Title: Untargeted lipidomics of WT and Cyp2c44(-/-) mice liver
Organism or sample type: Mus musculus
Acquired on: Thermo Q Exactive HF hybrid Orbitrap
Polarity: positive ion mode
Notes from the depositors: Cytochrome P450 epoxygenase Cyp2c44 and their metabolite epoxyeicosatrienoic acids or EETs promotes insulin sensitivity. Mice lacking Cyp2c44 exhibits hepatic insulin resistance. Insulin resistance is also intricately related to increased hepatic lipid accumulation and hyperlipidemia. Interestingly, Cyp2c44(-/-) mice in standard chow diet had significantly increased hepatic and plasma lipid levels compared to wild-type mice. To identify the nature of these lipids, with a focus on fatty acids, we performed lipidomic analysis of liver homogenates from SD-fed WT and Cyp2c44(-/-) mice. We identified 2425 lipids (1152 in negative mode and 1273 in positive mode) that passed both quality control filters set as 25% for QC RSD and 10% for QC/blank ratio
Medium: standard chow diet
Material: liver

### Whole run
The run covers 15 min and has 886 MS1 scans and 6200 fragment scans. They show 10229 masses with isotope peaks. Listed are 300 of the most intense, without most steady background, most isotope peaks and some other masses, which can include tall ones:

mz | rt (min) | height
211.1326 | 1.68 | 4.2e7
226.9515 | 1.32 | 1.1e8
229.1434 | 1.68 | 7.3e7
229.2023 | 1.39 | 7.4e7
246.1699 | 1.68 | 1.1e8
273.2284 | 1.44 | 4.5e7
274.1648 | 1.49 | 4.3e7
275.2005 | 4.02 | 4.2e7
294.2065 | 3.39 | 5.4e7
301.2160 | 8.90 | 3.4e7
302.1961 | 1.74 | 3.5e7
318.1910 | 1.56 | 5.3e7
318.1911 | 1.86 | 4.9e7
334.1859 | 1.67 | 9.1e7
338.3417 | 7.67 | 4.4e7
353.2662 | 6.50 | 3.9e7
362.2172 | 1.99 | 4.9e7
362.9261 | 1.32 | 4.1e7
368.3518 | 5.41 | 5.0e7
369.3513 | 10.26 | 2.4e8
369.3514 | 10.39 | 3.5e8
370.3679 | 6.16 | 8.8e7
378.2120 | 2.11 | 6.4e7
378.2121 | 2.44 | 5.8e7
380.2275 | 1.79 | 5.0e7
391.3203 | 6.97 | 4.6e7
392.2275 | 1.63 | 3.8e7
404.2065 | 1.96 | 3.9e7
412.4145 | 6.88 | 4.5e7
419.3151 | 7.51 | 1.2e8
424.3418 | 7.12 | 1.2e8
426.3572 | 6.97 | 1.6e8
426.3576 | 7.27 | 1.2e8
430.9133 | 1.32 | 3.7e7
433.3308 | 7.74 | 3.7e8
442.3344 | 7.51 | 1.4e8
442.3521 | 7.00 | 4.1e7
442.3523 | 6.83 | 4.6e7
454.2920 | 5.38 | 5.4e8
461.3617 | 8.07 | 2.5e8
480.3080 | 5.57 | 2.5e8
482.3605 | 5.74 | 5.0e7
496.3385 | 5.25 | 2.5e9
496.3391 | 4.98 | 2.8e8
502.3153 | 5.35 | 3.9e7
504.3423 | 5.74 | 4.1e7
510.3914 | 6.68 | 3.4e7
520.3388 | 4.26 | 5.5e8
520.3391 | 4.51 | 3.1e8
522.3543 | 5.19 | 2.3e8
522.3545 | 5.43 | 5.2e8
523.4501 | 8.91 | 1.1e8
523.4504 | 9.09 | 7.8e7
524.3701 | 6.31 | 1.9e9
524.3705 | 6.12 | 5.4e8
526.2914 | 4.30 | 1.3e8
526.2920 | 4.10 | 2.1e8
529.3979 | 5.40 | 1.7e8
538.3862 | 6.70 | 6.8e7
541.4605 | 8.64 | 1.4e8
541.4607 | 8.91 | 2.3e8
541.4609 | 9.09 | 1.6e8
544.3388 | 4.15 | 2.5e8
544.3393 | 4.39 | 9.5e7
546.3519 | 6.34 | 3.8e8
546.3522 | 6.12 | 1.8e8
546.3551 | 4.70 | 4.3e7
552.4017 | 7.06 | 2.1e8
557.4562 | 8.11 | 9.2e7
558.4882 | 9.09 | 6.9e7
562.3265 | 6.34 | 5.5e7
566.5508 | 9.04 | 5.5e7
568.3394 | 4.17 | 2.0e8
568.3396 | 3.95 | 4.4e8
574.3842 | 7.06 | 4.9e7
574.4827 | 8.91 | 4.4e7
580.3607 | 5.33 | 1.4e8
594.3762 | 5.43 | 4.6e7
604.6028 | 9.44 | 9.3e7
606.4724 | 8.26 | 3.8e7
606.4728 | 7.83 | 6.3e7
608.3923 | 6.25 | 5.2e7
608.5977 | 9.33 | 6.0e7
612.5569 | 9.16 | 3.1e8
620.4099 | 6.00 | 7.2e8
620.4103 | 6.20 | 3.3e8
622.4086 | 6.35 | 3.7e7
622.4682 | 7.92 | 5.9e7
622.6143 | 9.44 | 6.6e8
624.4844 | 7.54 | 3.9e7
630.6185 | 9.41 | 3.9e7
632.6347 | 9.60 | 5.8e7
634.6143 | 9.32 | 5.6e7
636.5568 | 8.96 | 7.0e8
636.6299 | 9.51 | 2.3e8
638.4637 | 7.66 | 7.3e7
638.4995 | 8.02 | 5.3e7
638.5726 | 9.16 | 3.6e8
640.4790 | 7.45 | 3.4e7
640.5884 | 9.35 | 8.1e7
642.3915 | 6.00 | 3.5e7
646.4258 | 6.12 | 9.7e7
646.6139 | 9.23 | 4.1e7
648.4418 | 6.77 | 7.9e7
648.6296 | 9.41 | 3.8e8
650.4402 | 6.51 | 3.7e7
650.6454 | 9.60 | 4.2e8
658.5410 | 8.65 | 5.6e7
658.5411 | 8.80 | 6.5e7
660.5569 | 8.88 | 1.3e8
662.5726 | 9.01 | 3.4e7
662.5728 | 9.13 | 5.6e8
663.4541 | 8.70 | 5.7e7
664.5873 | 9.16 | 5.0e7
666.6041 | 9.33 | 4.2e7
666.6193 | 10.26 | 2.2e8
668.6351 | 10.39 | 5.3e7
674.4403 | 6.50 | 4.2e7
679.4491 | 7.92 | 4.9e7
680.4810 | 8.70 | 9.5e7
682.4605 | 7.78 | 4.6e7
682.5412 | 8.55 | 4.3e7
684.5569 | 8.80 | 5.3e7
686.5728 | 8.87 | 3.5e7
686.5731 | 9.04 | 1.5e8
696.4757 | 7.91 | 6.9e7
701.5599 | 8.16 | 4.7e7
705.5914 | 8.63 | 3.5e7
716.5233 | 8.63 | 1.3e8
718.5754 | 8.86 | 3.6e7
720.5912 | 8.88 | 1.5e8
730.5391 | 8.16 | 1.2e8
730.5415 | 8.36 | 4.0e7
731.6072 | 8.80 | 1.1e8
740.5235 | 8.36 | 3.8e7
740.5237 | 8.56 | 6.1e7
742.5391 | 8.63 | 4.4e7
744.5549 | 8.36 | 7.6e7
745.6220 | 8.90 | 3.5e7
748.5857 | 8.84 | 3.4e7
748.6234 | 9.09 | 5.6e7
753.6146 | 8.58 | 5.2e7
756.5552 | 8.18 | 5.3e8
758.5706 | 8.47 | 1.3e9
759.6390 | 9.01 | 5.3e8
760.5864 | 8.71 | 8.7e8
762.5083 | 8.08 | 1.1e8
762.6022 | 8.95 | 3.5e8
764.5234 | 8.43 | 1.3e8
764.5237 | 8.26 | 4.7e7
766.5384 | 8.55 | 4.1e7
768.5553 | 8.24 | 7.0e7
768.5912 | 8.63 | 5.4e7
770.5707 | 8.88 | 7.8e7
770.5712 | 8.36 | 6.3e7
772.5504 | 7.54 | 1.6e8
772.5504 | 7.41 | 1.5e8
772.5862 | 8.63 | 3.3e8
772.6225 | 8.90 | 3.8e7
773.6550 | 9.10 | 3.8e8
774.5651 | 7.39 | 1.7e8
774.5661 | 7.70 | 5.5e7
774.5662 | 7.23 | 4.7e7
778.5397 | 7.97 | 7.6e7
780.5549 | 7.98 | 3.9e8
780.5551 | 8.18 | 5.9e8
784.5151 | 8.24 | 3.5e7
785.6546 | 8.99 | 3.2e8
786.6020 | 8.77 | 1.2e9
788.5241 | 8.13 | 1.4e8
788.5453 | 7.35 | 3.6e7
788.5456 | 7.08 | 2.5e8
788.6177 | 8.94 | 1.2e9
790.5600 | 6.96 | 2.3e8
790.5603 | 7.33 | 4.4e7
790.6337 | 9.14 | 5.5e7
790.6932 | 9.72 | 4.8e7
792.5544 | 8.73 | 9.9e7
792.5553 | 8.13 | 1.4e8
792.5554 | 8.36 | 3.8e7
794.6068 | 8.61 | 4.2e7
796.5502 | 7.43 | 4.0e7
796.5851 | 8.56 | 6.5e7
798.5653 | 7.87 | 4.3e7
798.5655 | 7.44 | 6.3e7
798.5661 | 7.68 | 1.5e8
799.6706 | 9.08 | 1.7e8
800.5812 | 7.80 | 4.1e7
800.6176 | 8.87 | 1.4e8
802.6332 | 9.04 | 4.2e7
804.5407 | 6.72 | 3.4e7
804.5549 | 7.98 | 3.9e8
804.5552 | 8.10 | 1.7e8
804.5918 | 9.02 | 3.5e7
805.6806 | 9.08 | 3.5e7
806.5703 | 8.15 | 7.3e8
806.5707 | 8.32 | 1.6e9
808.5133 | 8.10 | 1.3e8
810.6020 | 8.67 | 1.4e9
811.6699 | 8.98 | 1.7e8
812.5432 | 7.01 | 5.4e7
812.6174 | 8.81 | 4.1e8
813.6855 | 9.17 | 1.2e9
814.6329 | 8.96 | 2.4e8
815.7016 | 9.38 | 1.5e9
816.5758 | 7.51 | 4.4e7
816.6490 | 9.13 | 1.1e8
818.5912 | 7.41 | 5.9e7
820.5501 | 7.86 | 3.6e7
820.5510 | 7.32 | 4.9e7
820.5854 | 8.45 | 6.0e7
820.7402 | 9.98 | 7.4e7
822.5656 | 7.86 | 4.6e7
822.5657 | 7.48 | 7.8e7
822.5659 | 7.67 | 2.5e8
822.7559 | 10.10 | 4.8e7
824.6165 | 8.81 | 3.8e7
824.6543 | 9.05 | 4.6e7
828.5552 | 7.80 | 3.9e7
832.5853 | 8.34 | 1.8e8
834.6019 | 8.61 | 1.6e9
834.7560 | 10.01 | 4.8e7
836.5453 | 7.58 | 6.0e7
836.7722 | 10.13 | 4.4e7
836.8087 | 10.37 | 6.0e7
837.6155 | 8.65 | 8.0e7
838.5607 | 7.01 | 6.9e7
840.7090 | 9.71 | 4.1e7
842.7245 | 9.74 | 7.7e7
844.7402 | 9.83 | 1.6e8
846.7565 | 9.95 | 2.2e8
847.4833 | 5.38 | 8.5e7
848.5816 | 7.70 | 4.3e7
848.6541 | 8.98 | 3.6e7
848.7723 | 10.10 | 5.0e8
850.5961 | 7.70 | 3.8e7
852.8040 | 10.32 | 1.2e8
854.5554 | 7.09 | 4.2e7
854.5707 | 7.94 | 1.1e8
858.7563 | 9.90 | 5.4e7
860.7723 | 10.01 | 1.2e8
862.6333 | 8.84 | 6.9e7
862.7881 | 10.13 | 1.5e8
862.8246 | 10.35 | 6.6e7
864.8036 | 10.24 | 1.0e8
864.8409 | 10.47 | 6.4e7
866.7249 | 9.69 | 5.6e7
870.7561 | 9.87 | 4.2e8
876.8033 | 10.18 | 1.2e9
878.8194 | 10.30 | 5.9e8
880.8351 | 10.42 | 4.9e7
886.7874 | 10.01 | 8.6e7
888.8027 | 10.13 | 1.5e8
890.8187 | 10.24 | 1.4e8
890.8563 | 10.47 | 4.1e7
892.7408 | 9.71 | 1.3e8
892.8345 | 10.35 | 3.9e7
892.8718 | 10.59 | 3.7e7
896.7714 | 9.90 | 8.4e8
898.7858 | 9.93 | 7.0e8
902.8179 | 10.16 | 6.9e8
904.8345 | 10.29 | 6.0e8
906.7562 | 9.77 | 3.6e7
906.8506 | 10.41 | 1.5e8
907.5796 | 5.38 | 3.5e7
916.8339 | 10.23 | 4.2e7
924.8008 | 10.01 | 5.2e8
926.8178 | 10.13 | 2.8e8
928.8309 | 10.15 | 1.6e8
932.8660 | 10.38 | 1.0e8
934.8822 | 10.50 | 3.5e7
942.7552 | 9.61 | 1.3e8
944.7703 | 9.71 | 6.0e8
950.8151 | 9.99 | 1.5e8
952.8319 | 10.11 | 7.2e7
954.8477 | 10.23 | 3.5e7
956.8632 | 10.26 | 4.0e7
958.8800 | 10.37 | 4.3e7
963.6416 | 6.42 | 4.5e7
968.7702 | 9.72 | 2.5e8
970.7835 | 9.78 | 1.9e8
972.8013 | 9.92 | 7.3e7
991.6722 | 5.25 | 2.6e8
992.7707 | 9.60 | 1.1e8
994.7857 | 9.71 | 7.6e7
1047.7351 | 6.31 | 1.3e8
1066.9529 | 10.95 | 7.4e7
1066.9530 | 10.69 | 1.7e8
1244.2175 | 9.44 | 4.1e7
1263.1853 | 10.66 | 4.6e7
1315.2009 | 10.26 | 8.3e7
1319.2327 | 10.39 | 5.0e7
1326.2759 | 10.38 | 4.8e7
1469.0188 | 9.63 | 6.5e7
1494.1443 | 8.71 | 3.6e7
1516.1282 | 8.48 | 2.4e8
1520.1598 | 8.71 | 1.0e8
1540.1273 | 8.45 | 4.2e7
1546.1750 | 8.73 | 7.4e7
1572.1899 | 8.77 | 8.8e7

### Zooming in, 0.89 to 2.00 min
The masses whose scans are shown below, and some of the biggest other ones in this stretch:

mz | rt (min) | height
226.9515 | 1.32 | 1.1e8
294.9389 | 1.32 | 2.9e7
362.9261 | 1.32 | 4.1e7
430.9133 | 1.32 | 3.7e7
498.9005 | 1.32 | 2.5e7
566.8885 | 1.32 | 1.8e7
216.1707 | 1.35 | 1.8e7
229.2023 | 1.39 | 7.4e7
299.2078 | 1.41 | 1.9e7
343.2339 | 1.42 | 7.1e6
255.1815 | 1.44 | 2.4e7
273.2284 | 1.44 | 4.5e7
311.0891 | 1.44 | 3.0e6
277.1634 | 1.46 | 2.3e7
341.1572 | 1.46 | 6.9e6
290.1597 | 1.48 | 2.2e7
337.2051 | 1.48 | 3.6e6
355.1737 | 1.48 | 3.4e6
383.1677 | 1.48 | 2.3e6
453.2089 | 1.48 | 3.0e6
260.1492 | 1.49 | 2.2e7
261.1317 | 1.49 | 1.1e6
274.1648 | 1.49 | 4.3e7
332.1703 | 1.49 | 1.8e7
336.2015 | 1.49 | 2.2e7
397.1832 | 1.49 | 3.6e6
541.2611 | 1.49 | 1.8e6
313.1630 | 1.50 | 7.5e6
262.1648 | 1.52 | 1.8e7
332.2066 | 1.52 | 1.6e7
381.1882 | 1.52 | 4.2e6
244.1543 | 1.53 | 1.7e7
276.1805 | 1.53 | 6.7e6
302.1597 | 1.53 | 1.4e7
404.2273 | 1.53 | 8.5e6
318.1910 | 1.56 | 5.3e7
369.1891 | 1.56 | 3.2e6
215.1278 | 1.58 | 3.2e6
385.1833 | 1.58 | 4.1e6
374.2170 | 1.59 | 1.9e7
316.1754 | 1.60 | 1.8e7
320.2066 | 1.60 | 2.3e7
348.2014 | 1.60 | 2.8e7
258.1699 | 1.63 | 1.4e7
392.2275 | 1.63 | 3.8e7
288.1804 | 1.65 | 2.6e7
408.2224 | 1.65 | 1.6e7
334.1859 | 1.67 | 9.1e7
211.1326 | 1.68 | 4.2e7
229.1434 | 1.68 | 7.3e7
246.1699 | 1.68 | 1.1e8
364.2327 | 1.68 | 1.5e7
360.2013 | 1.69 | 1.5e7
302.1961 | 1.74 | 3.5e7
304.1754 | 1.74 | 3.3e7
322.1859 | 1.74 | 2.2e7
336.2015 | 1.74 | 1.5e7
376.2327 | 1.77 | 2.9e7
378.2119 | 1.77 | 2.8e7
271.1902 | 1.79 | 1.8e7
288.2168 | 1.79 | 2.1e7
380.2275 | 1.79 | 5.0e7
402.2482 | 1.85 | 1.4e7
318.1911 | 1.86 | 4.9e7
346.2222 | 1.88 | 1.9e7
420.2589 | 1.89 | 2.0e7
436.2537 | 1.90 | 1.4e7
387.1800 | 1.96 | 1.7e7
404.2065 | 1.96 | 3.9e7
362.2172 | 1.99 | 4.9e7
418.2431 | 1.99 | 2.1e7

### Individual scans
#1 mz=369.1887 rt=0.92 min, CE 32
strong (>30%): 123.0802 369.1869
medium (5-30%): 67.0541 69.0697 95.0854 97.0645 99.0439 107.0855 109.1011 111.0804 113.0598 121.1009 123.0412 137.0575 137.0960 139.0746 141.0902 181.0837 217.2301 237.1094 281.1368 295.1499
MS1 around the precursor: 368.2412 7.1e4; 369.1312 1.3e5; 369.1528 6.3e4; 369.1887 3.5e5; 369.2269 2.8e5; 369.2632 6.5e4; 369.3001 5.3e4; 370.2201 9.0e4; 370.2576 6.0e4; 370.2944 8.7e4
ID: By mass alone: 109.1011 C8H13+, 107.0855 C8H11+, 95.0854 C7H11+, 69.0697 C5H9+, 67.0541 C5H7+. Candidate ion formulas, none certain: C17H30NaO7+, score 0.21. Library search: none. The spectrum may be mixed.

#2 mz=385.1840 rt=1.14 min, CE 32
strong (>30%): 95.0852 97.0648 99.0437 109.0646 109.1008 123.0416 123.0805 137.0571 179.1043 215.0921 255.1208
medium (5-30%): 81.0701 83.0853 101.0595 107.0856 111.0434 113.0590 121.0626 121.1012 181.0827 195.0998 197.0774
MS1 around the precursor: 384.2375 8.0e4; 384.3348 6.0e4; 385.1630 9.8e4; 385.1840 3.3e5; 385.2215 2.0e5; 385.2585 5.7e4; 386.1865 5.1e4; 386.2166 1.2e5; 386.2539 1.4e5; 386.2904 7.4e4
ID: By mass alone: 109.1008 C8H13+, 107.0856 C8H11+, 95.0852 C7H11+, 83.0853 C6H11+, 81.0701 C6H9+. Candidate ion formulas, none certain: C17H30NaO8+, score 0.22. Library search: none. The spectrum may be mixed.

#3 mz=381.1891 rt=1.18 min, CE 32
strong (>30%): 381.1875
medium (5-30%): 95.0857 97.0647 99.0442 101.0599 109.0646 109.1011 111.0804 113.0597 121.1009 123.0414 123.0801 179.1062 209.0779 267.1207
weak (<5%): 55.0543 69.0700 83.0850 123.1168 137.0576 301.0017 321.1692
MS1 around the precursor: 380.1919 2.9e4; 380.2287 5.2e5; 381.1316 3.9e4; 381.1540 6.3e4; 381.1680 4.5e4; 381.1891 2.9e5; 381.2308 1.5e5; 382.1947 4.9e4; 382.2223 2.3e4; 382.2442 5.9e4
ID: Ion C18H30NaO7+, likely [M+Na]+ of C18H30O7; structure open. (p = 0.82) The spectrum may be mixed.
Annotated peaks:
  55.0543 C4H7+
  69.0700 C5H9+
  83.0850 C6H11+
  95.0857 C7H11+
  97.0647 C6H9O+
  99.0442 C5H7O2+
  101.0599 C5H9O2+
  109.0646 C7H9O+
  109.1011 C8H13+
  111.0804 C7H11O+
  113.0597 C6H9O2+
  123.0414 C5H8NaO2+
  137.0576 C6H10NaO2+
  179.1062 C11H15O2+
  209.0779 C9H14NaO4+
  321.1692 C18H25O5+
  381.1875 precursor

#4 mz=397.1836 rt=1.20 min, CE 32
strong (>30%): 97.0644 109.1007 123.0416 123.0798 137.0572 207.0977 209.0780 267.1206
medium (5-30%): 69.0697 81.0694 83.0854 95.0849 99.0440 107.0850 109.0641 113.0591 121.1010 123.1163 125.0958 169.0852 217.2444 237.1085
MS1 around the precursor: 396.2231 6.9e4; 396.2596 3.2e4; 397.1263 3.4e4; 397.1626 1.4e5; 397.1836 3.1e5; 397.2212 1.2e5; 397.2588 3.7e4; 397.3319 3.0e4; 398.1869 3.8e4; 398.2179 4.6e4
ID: By mass alone: 109.1007 C8H13+, 107.0850 C8H11+, 95.0849 C7H11+, 83.0854 C6H11+, 81.0694 C6H9+, 69.0697 C5H9+. Candidate ion formulas, none certain: C18H30NaO8+, score 0.16. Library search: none. The spectrum may be mixed.

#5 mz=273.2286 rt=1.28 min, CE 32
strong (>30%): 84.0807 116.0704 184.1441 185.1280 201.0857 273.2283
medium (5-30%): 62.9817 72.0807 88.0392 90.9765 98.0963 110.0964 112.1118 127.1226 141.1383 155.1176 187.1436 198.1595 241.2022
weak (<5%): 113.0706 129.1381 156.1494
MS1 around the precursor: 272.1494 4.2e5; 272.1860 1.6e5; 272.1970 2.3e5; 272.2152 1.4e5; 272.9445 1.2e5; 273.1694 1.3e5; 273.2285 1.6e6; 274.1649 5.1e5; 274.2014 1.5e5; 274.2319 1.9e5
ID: Ion C13H29N4O2+, likely [M+H]+ of C13H28N4O2; structure open. (p = 0.70).
Annotated peaks:
  72.0807 C4H10N+
  84.0807 C5H10N+
  88.0392 C3H6NO2+
  98.0963 C6H12N+
  110.0964 C7H12N+
  112.1118 C7H14N+
  113.0706 C5H9N2O+
  116.0704 C5H10NO2+
  127.1226 C7H15N2+
  129.1381 C7H17N2+
  141.1383 C8H17N2+
  155.1176 C8H15N2O+
  156.1494 C8H18N3+
  184.1441 C9H18N3O+
  185.1280 C9H17N2O2+
  187.1436 C9H19N2O2+
  198.1595 C10H20N3O+
  241.2022 C12H25N4O+
  273.2283 precursor

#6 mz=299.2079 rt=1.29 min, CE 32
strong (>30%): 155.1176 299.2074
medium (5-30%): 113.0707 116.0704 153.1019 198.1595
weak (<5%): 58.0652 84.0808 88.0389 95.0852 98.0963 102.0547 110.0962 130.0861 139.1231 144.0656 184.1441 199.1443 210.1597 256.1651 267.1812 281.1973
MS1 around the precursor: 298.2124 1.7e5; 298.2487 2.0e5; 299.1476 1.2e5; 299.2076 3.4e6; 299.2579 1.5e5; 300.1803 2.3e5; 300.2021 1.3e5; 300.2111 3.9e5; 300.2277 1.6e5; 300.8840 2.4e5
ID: Candidate ion formulas, none certain: C14H27N4O3+, score 0.86. Top candidate: [M+H]+ of C14H26N4O3. Under C14H27N4O3+: assigned ions: 267.1812 C13H23N4O2+, 198.1595 C10H20N3O+, 184.1441 C9H18N3O+, 155.1176 C8H15N2O+, 153.1019 C8H13N2O+, 130.0861 C6H12NO2+, 116.0704 C5H10NO2+, 113.0707 C5H9N2O+, 98.0963 C6H12N+, 84.0808 C5H10N+. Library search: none.

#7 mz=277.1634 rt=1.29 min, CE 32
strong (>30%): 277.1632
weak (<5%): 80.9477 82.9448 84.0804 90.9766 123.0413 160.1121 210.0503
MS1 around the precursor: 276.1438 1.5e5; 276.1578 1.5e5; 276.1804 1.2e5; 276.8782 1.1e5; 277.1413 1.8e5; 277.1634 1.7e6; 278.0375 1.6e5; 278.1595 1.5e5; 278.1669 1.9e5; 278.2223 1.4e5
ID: Best ion formula, uncertain: C12H22N4NaO2+. Another ion of the same compound would help confirm this.

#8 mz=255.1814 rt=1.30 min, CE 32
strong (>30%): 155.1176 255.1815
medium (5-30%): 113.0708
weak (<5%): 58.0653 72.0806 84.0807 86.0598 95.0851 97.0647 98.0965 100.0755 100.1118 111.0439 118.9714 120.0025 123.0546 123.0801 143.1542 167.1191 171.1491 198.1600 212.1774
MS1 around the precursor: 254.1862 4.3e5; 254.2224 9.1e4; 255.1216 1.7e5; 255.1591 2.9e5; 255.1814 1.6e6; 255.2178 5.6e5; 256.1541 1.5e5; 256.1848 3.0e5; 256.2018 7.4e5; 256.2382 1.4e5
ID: Ion C12H23N4O2+, likely [M+H]+ of C12H22N4O2; structure open. (p = 0.74).
Annotated peaks:
  72.0806 C4H10N+
  84.0807 C5H10N+
  86.0598 C4H8NO+
  97.0647 C6H9O+
  100.0755 C5H10NO+
  113.0708 C5H9N2O+
  155.1176 C8H15N2O+
  171.1491 C9H19N2O+
  198.1600 C10H20N3O+
  255.1815 precursor
Ranked candidates for C12H22N4O2 [M+H]+:
  O=C1NCCCN1CCCCN1CCCNC1=O (in silico) 0.13
  something else 0.87

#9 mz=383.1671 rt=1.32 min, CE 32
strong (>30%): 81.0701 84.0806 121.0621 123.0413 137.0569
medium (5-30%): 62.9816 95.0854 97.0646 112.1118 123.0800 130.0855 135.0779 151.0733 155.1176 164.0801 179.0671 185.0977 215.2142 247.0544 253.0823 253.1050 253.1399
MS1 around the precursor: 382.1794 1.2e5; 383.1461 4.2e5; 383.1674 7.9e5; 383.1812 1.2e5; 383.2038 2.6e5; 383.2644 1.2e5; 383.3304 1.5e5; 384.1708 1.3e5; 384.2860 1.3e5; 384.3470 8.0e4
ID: By mass alone: 112.1118 C7H14N+, 95.0854 C7H11+, 84.0806 C5H10N+, 81.0701 C6H9+. Possible markers: 84.0806 (lysine or pipecolate immonium). No formula scored well. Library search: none. The spectrum may be mixed.

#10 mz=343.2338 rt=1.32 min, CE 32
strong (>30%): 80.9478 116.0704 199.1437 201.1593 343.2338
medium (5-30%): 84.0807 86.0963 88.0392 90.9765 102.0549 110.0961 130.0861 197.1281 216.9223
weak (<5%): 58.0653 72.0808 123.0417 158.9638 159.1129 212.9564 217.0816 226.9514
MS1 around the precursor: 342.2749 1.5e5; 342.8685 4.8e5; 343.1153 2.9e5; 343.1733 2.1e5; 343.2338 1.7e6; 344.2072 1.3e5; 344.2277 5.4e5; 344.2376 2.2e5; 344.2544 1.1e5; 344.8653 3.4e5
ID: By mass alone: 116.0704 C5H10NO2+, 110.0961 C7H12N+, 102.0549 C4H8NO2+, 88.0392 C3H6NO2+, 86.0963 C5H12N+, 84.0807 C5H10N+. Possible markers: 84.0807 (lysine or pipecolate immonium). No formula scored well. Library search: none.

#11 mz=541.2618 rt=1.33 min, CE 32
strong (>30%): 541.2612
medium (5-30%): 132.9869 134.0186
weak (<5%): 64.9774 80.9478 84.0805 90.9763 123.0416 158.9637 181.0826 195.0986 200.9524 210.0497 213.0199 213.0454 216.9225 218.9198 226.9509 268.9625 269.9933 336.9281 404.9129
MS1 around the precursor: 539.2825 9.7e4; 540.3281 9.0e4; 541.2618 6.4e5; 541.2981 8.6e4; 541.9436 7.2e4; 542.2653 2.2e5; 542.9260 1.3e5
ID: By mass alone: 84.0805 C5H10N+. Possible markers: 84.0805 (lysine or pipecolate immonium). No formula scored well. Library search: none.

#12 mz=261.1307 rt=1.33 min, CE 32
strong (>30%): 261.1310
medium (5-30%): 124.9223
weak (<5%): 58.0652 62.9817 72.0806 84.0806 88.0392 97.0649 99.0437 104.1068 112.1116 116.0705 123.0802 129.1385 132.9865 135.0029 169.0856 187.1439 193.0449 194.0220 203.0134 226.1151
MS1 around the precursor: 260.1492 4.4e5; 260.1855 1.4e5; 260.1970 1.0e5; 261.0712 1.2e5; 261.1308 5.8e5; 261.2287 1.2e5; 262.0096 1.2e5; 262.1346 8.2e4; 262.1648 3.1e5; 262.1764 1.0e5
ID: By mass alone: 129.1385 C7H17N2+, 116.0705 C5H10NO2+, 112.1116 C7H14N+, 104.1068 C5H14NO+, 88.0392 C3H6NO2+, 84.0806 C5H10N+, 72.0806 C4H10N+, 58.0652 C3H8N+. Possible markers: 104.1068 (choline), 84.0806 (lysine or pipecolate immonium). No formula scored well. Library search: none.

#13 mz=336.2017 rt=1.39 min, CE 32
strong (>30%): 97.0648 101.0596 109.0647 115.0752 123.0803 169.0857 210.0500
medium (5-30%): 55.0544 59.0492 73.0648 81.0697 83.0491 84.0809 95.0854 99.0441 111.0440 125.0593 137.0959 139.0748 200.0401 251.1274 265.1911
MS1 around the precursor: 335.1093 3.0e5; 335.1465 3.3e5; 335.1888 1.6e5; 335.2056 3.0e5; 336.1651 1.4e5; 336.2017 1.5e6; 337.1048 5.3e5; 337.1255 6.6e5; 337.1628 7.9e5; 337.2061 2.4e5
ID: Candidate ion formulas, none certain: C15H30NO7+, score 0.66. Under C15H30NO7+: fragment formulas: 251.1274 C14H19O4+, 169.0857 C9H13O3+, 139.0748 C8H11O2+, 137.0959 C9H13O+, 125.0593 C7H9O2+, 115.0752 C6H11O2+, 111.0440 C6H7O2+, 109.0647 C7H9O+, 101.0596 C5H9O2+, 99.0441 C5H7O2+, 97.0648 C6H9O+, 95.0854 C7H11+, 83.0491 C5H7O+, 81.0697 C6H9+, 73.0648 C4H9O+, 59.0492 C3H7O+, 55.0544 C4H7+. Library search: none.

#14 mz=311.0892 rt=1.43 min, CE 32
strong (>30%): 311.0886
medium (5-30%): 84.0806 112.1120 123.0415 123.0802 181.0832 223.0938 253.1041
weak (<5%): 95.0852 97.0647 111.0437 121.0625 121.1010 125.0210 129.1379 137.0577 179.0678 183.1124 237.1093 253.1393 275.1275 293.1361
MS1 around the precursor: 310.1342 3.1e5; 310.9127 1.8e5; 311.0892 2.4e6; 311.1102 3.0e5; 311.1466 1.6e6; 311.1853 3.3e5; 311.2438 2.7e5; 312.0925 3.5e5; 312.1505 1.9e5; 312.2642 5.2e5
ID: By mass alone: 129.1379 C7H17N2+, 112.1120 C7H14N+, 95.0852 C7H11+, 84.0806 C5H10N+. Possible markers: 84.0806 (lysine or pipecolate immonium). No formula scored well. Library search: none. The spectrum may be mixed.

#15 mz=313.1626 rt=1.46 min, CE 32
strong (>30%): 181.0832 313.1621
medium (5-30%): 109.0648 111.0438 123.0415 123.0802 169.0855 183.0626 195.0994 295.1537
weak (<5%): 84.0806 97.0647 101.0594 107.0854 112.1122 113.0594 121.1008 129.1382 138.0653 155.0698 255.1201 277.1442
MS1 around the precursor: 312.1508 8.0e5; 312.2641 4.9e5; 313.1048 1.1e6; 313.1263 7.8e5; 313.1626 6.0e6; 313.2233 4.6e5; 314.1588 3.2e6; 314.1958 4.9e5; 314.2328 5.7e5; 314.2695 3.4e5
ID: Ion C14H26NaO6+, likely [M+Na]+ of C14H26O6; structure open. A better scan would help confirm this. (p = 0.74).
Annotated peaks:
  97.0647 C6H9O+
  101.0594 C5H9O2+
  107.0854 C8H11+
  109.0648 C7H9O+
  111.0438 C6H7O2+
  113.0594 C6H9O2+
  123.0415 C5H8NaO2+
  155.0698 C8H11O3+
  169.0855 C9H13O3+
  181.0832 C8H14NaO3+
  183.0626 C7H12NaO4+
  195.0994 C9H16NaO3+
  255.1201 C11H20NaO5+
  313.1621 precursor

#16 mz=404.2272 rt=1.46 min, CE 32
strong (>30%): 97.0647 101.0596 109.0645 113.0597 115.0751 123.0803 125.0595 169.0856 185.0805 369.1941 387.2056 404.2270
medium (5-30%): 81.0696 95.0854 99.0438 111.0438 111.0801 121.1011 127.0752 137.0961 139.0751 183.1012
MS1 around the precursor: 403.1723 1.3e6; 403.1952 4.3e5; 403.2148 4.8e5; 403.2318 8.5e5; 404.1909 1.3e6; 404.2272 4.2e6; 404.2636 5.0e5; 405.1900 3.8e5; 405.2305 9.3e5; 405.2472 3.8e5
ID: Ion C19H34NO8+, likely [M+NH4]+ of C19H30O8; structure open. (p = 0.89).
Annotated peaks:
  81.0696 C6H9+
  95.0854 C7H11+
  97.0647 C6H9O+
  99.0438 C5H7O2+
  101.0596 C5H9O2+
  109.0645 C7H9O+
  111.0438 C6H7O2+
  111.0801 C7H11O+
  113.0597 C6H9O2+
  115.0751 C6H11O2+
  125.0595 C7H9O2+
  127.0752 C7H11O2+
  137.0961 C9H13O+
  139.0751 C8H11O2+
  169.0856 C9H13O3+
  183.1012 C10H15O3+
  185.0805 C9H13O4+
  404.2270 precursor

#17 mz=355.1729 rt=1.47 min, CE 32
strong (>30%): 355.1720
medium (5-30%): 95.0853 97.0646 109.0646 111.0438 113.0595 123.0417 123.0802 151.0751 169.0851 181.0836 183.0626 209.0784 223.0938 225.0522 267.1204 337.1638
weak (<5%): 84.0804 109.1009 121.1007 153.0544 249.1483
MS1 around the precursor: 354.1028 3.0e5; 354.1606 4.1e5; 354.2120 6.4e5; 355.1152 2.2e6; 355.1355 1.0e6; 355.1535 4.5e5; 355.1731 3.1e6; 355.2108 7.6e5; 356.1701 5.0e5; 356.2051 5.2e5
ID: By mass alone: 109.1009 C8H13+, 95.0853 C7H11+, 84.0804 C5H10N+. Possible markers: 84.0804 (lysine or pipecolate immonium). No formula scored well. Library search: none. The spectrum may be mixed.

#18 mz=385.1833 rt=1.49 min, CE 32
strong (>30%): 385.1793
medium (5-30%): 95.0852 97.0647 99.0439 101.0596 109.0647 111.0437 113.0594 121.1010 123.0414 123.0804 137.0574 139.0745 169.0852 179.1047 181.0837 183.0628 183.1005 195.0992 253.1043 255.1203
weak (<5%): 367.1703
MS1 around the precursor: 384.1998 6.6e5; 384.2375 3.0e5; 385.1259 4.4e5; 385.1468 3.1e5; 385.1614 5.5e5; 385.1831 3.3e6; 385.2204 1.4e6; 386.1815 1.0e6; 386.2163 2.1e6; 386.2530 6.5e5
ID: Neutral losses: H2O to 367.1703. By mass alone: 95.0852 C7H11+. No formula scored well. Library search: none.

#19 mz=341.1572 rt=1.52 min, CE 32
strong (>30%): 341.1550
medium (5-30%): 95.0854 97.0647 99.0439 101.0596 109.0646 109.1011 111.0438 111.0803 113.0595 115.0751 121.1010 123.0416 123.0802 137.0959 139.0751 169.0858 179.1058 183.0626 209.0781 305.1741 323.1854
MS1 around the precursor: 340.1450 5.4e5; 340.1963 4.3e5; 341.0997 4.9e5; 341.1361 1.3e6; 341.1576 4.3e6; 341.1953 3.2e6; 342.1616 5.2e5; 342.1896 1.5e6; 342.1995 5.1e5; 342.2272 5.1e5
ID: Ion C15H26NaO7+, likely [M+Na]+ of C15H26O7; structure open. Another ion of the same compound would help confirm this. (p = 0.83) The spectrum may be mixed.
Annotated peaks:
  95.0854 C7H11+
  97.0647 C6H9O+
  99.0439 C5H7O2+
  101.0596 C5H9O2+
  109.0646 C7H9O+
  109.1011 C8H13+
  111.0438 C6H7O2+
  111.0803 C7H11O+
  113.0595 C6H9O2+
  115.0751 C6H11O2+
  123.0416 C5H8NaO2+
  137.0959 C9H13O+
  139.0751 C8H11O2+
  169.0858 C9H13O3+
  179.1058 C11H15O2+
  183.0626 C7H12NaO4+
  209.0781 C9H14NaO4+
  341.1550 precursor

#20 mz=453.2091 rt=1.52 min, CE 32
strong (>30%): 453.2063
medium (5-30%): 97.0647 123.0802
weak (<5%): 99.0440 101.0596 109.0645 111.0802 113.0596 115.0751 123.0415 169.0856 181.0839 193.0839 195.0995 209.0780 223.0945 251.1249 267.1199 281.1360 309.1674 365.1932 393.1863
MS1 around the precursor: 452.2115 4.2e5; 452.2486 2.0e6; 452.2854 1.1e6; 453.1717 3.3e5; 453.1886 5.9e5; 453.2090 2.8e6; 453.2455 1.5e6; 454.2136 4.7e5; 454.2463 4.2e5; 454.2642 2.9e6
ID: Neutral losses: C2H4O2 to 393.1863. No formula scored well. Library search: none. The spectrum may be mixed.

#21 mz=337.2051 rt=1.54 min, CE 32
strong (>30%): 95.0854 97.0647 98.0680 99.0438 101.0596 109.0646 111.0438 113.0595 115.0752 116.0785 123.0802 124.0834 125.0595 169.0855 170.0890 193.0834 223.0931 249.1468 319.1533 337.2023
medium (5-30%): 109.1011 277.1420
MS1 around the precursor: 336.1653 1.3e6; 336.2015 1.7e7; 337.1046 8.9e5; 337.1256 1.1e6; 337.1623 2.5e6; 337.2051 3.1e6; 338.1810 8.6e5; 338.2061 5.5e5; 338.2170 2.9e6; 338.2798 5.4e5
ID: Composition C15H30NO7+; not identified further. The selected precursor is its M+1 isotope peak. (p = 0.95) The spectrum may be mixed.

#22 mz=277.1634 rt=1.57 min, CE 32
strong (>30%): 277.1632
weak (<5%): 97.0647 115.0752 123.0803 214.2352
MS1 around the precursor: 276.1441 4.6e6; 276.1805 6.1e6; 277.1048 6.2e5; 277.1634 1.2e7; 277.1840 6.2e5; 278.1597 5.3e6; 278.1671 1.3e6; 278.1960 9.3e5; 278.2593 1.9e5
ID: This mass peaks at the same time as that of scan 8, and the two masses fit one molecule, C12H22N4O2, as [M+H]+ there and [M+Na]+ here. The ion is then C12H22N4NaO2+.
Annotated peaks:
  97.0647 C6H9O+
  115.0752 C6H11O2+
  277.1632 precursor

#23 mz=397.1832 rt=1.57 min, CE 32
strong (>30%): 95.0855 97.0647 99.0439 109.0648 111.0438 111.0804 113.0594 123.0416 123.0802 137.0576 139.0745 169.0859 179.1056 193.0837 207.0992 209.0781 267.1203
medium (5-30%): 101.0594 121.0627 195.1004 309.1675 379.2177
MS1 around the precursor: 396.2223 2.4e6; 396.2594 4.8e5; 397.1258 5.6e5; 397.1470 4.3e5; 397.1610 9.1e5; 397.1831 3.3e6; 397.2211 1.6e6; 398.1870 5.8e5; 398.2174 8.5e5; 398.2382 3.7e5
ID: By mass alone: 95.0855 C7H11+. Candidate ion formulas, none certain: C18H30NaO8+, score 0.21. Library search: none. The spectrum may be mixed.

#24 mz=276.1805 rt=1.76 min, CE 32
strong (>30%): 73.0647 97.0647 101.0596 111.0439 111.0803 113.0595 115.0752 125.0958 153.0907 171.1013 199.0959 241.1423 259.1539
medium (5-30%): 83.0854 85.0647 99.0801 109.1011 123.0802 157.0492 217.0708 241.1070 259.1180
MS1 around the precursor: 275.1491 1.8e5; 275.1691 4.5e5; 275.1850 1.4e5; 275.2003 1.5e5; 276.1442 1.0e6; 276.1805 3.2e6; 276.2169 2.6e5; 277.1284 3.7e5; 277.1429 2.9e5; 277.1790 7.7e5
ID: Ion C13H26NO5+, likely [M+NH4]+ of C13H22O5; structure open. (p = 0.89).
Annotated peaks:
  73.0647 C4H9O+
  83.0854 C6H11+
  85.0647 C5H9O+
  97.0647 C6H9O+
  99.0801 C6H11O+
  101.0596 C5H9O2+
  109.1011 C8H13+
  111.0439 C6H7O2+
  111.0803 C7H11O+
  113.0595 C6H9O2+
  115.0752 C6H11O2+
  125.0958 C8H13O+
  171.1013 C9H15O3+
  199.0959 C10H15O4+
  241.1423 C13H21O4+
  259.1539 C13H23O5+

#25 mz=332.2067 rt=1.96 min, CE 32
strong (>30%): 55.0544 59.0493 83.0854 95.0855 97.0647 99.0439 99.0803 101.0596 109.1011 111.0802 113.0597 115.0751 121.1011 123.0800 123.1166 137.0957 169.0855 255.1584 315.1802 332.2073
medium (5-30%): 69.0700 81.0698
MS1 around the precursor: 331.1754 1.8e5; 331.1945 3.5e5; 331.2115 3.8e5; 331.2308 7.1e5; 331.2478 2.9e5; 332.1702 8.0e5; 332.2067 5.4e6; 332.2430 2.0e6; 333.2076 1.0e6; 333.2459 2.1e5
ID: Ion C16H30NO6+, likely [M+NH4]+ of C16H26O6; structure open. (p = 0.90).
Annotated peaks:
  55.0544 C4H7+
  59.0493 C3H7O+
  69.0700 C5H9+
  81.0698 C6H9+
  83.0854 C6H11+
  95.0855 C7H11+
  97.0647 C6H9O+
  99.0439 C5H7O2+
  99.0803 C6H11O+
  101.0596 C5H9O2+
  109.1011 C8H13+
  111.0802 C7H11O+
  113.0597 C6H9O2+
  115.0751 C6H11O2+
  137.0957 C9H13O+
  169.0855 C9H13O3+
  255.1584 C14H23O4+
  315.1802 C16H27O6+
  332.2073 precursor

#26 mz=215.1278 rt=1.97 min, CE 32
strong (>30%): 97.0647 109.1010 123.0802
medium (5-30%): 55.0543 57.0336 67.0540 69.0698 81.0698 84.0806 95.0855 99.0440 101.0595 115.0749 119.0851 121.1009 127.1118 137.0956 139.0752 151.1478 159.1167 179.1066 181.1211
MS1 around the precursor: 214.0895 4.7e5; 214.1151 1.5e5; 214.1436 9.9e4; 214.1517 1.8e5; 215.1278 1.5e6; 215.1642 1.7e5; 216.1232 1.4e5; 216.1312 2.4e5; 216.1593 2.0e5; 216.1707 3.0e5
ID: Ion C11H19O4+, likely [M+H]+ of C11H18O4; structure open. (p = 0.94).
Annotated peaks:
  55.0543 C4H7+
  57.0336 C3H5O+
  67.0540 C5H7+
  69.0698 C5H9+
  81.0698 C6H9+
  95.0855 C7H11+
  97.0647 C6H9O+
  99.0440 C5H7O2+
  101.0595 C5H9O2+
  109.1010 C8H13+
  115.0749 C6H11O2+
  119.0851 C9H11+
  127.1118 C8H15O+
  137.0956 C9H13O+
  139.0752 C8H11O2+
  179.1066 C11H15O2+

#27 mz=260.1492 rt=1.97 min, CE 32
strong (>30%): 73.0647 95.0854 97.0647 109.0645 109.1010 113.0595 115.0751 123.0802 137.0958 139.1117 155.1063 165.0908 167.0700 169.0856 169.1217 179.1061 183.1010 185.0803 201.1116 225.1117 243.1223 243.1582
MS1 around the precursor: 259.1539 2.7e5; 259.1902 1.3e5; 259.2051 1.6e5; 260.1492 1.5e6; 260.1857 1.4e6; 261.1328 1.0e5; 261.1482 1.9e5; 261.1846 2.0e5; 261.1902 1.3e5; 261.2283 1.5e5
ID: Ion C12H22NO5+, likely [M+NH4]+ of C12H18O5; structure open. (p = 0.94).
Annotated peaks:
  73.0647 C4H9O+
  95.0854 C7H11+
  97.0647 C6H9O+
  109.0645 C7H9O+
  109.1010 C8H13+
  113.0595 C6H9O2+
  115.0751 C6H11O2+
  137.0958 C9H13O+
  139.1117 C9H15O+
  155.1063 C9H15O2+
  165.0908 C10H13O2+
  167.0700 C9H11O3+
  169.0856 C9H13O3+
  169.1217 C10H17O2+
  179.1061 C11H15O2+
  183.1010 C10H15O3+
  185.0803 C9H13O4+
  201.1116 C10H17O4+
  225.1117 C12H17O4+
  243.1223 C12H19O5+

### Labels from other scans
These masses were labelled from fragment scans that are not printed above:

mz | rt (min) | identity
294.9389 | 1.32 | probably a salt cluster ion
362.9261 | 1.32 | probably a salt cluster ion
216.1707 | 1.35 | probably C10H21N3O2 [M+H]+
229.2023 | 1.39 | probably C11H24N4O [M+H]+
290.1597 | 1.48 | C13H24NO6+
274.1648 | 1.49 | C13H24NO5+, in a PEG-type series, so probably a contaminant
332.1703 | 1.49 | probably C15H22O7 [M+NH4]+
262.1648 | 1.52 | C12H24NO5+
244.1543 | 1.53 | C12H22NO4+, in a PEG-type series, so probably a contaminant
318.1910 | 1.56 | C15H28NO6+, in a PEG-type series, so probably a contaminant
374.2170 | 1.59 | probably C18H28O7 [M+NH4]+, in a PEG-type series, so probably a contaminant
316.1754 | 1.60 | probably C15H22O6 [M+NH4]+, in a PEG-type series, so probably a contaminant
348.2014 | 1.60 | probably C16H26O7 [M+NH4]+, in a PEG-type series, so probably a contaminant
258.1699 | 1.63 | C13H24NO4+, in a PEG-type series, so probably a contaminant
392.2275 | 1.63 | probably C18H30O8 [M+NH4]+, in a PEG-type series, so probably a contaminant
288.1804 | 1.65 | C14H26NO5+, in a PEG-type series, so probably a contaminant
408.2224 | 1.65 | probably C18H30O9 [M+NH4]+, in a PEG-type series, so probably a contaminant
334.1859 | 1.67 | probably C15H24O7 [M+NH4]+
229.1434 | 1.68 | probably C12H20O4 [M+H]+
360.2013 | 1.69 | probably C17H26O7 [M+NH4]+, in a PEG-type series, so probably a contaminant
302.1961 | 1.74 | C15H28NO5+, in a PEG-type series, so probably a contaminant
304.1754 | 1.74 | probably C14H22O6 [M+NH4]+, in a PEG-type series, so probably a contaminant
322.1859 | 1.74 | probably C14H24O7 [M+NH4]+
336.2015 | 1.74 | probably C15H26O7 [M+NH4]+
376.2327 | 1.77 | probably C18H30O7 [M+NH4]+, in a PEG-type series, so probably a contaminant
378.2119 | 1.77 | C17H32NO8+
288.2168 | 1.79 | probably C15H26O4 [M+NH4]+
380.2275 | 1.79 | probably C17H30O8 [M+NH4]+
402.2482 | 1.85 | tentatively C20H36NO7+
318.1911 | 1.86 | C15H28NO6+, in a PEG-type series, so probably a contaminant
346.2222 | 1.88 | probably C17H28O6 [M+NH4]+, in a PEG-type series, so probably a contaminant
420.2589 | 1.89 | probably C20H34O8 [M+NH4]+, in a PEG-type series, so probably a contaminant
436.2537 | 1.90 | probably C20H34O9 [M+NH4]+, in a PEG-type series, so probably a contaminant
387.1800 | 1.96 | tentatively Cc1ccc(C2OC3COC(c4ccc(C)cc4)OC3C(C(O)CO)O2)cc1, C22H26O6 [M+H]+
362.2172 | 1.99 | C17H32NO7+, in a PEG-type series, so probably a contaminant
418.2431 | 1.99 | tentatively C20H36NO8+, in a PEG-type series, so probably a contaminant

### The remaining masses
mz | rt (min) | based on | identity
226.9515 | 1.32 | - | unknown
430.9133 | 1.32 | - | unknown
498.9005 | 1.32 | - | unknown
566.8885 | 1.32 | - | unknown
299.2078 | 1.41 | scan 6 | unknown
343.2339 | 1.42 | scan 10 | unknown
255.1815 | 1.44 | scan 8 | probably C12H22N4O2 [M+H]+
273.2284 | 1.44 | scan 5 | probably C13H28N4O2 [M+H]+
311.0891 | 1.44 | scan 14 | unknown
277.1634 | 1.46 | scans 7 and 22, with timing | probably [M+Na]+ of the molecule that gives 255.1815 (C12H22N4O2)
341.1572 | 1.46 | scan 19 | probably C15H26O7 [M+Na]+ (the spectrum may be mixed)
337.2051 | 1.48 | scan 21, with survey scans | probably an isotope peak of 336.2015
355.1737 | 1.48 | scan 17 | unknown
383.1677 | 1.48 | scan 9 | unknown
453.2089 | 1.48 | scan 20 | unknown
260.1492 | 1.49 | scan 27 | probably C12H18O5 [M+NH4]+, in a PEG-type series, so probably a contaminant
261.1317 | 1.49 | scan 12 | unknown
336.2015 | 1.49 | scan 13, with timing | probably [M+NH4]+ of the molecule that gives 341.1572 (C15H26O7)
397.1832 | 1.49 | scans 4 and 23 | unknown
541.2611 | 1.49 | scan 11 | unknown
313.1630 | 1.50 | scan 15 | probably C14H26O6 [M+Na]+
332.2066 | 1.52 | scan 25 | probably C16H26O6 [M+NH4]+, in a PEG-type series, so probably a contaminant
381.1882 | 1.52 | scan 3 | probably C18H30O7 [M+Na]+ (the spectrum may be mixed)
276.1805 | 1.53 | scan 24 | probably C13H22O5 [M+NH4]+
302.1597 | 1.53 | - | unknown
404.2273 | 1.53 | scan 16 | probably C19H30O8 [M+NH4]+, in a PEG-type series, so probably a contaminant
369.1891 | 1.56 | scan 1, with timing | probably [M+H-H2O]+ of the molecule that gives 404.2273 (C19H30O8), in a PEG-type series, so probably a contaminant
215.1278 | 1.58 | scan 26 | probably C11H18O4 [M+H]+
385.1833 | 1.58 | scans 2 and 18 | unknown
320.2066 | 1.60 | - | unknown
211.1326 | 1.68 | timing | probably [M+H-H2O]+ of the molecule that gives 229.1434 (C12H20O4)
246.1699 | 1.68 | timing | probably [M+NH4]+ of the molecule that gives 229.1434 (C12H20O4)
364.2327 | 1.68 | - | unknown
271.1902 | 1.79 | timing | probably [M+H]+ of the molecule that gives 288.2168 (C15H26O4)
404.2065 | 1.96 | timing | probably [M+NH4]+ of the molecule that gives 387.1800 (C22H26O6)

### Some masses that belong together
- At 1.44 min, 2 masses probably come from one molecule, C12H22N4O2: 255.1815 [M+H]+ and 277.1634 [M+Na]+.
- At 1.46 min, 2 masses probably come from one molecule, C15H26O7: 341.1572 [M+Na]+ and 336.2015 [M+NH4]+.
- At 1.53 min, 2 masses probably come from one molecule, C19H30O8, in a PEG-type series, so probably a contaminant: 404.2273 [M+NH4]+ and 369.1891 [M+H-H2O]+.
- At 1.68 min, 3 masses probably come from one molecule, C12H20O4: 229.1434 [M+H]+, 246.1699 [M+NH4]+ and 211.1326 [M+H-H2O]+.
- At 1.79 min, 2 masses probably come from one molecule, C15H26O4: 288.2168 [M+NH4]+ and 271.1902 [M+H]+.
- At 1.96 min, 2 masses probably come from one molecule, tentatively Cc1ccc(C2OC3COC(c4ccc(C)cc4)OC3C(C(O)CO)O2)cc1 (C22H26O6): 387.1800 [M+H]+ and 404.2065 [M+NH4]+.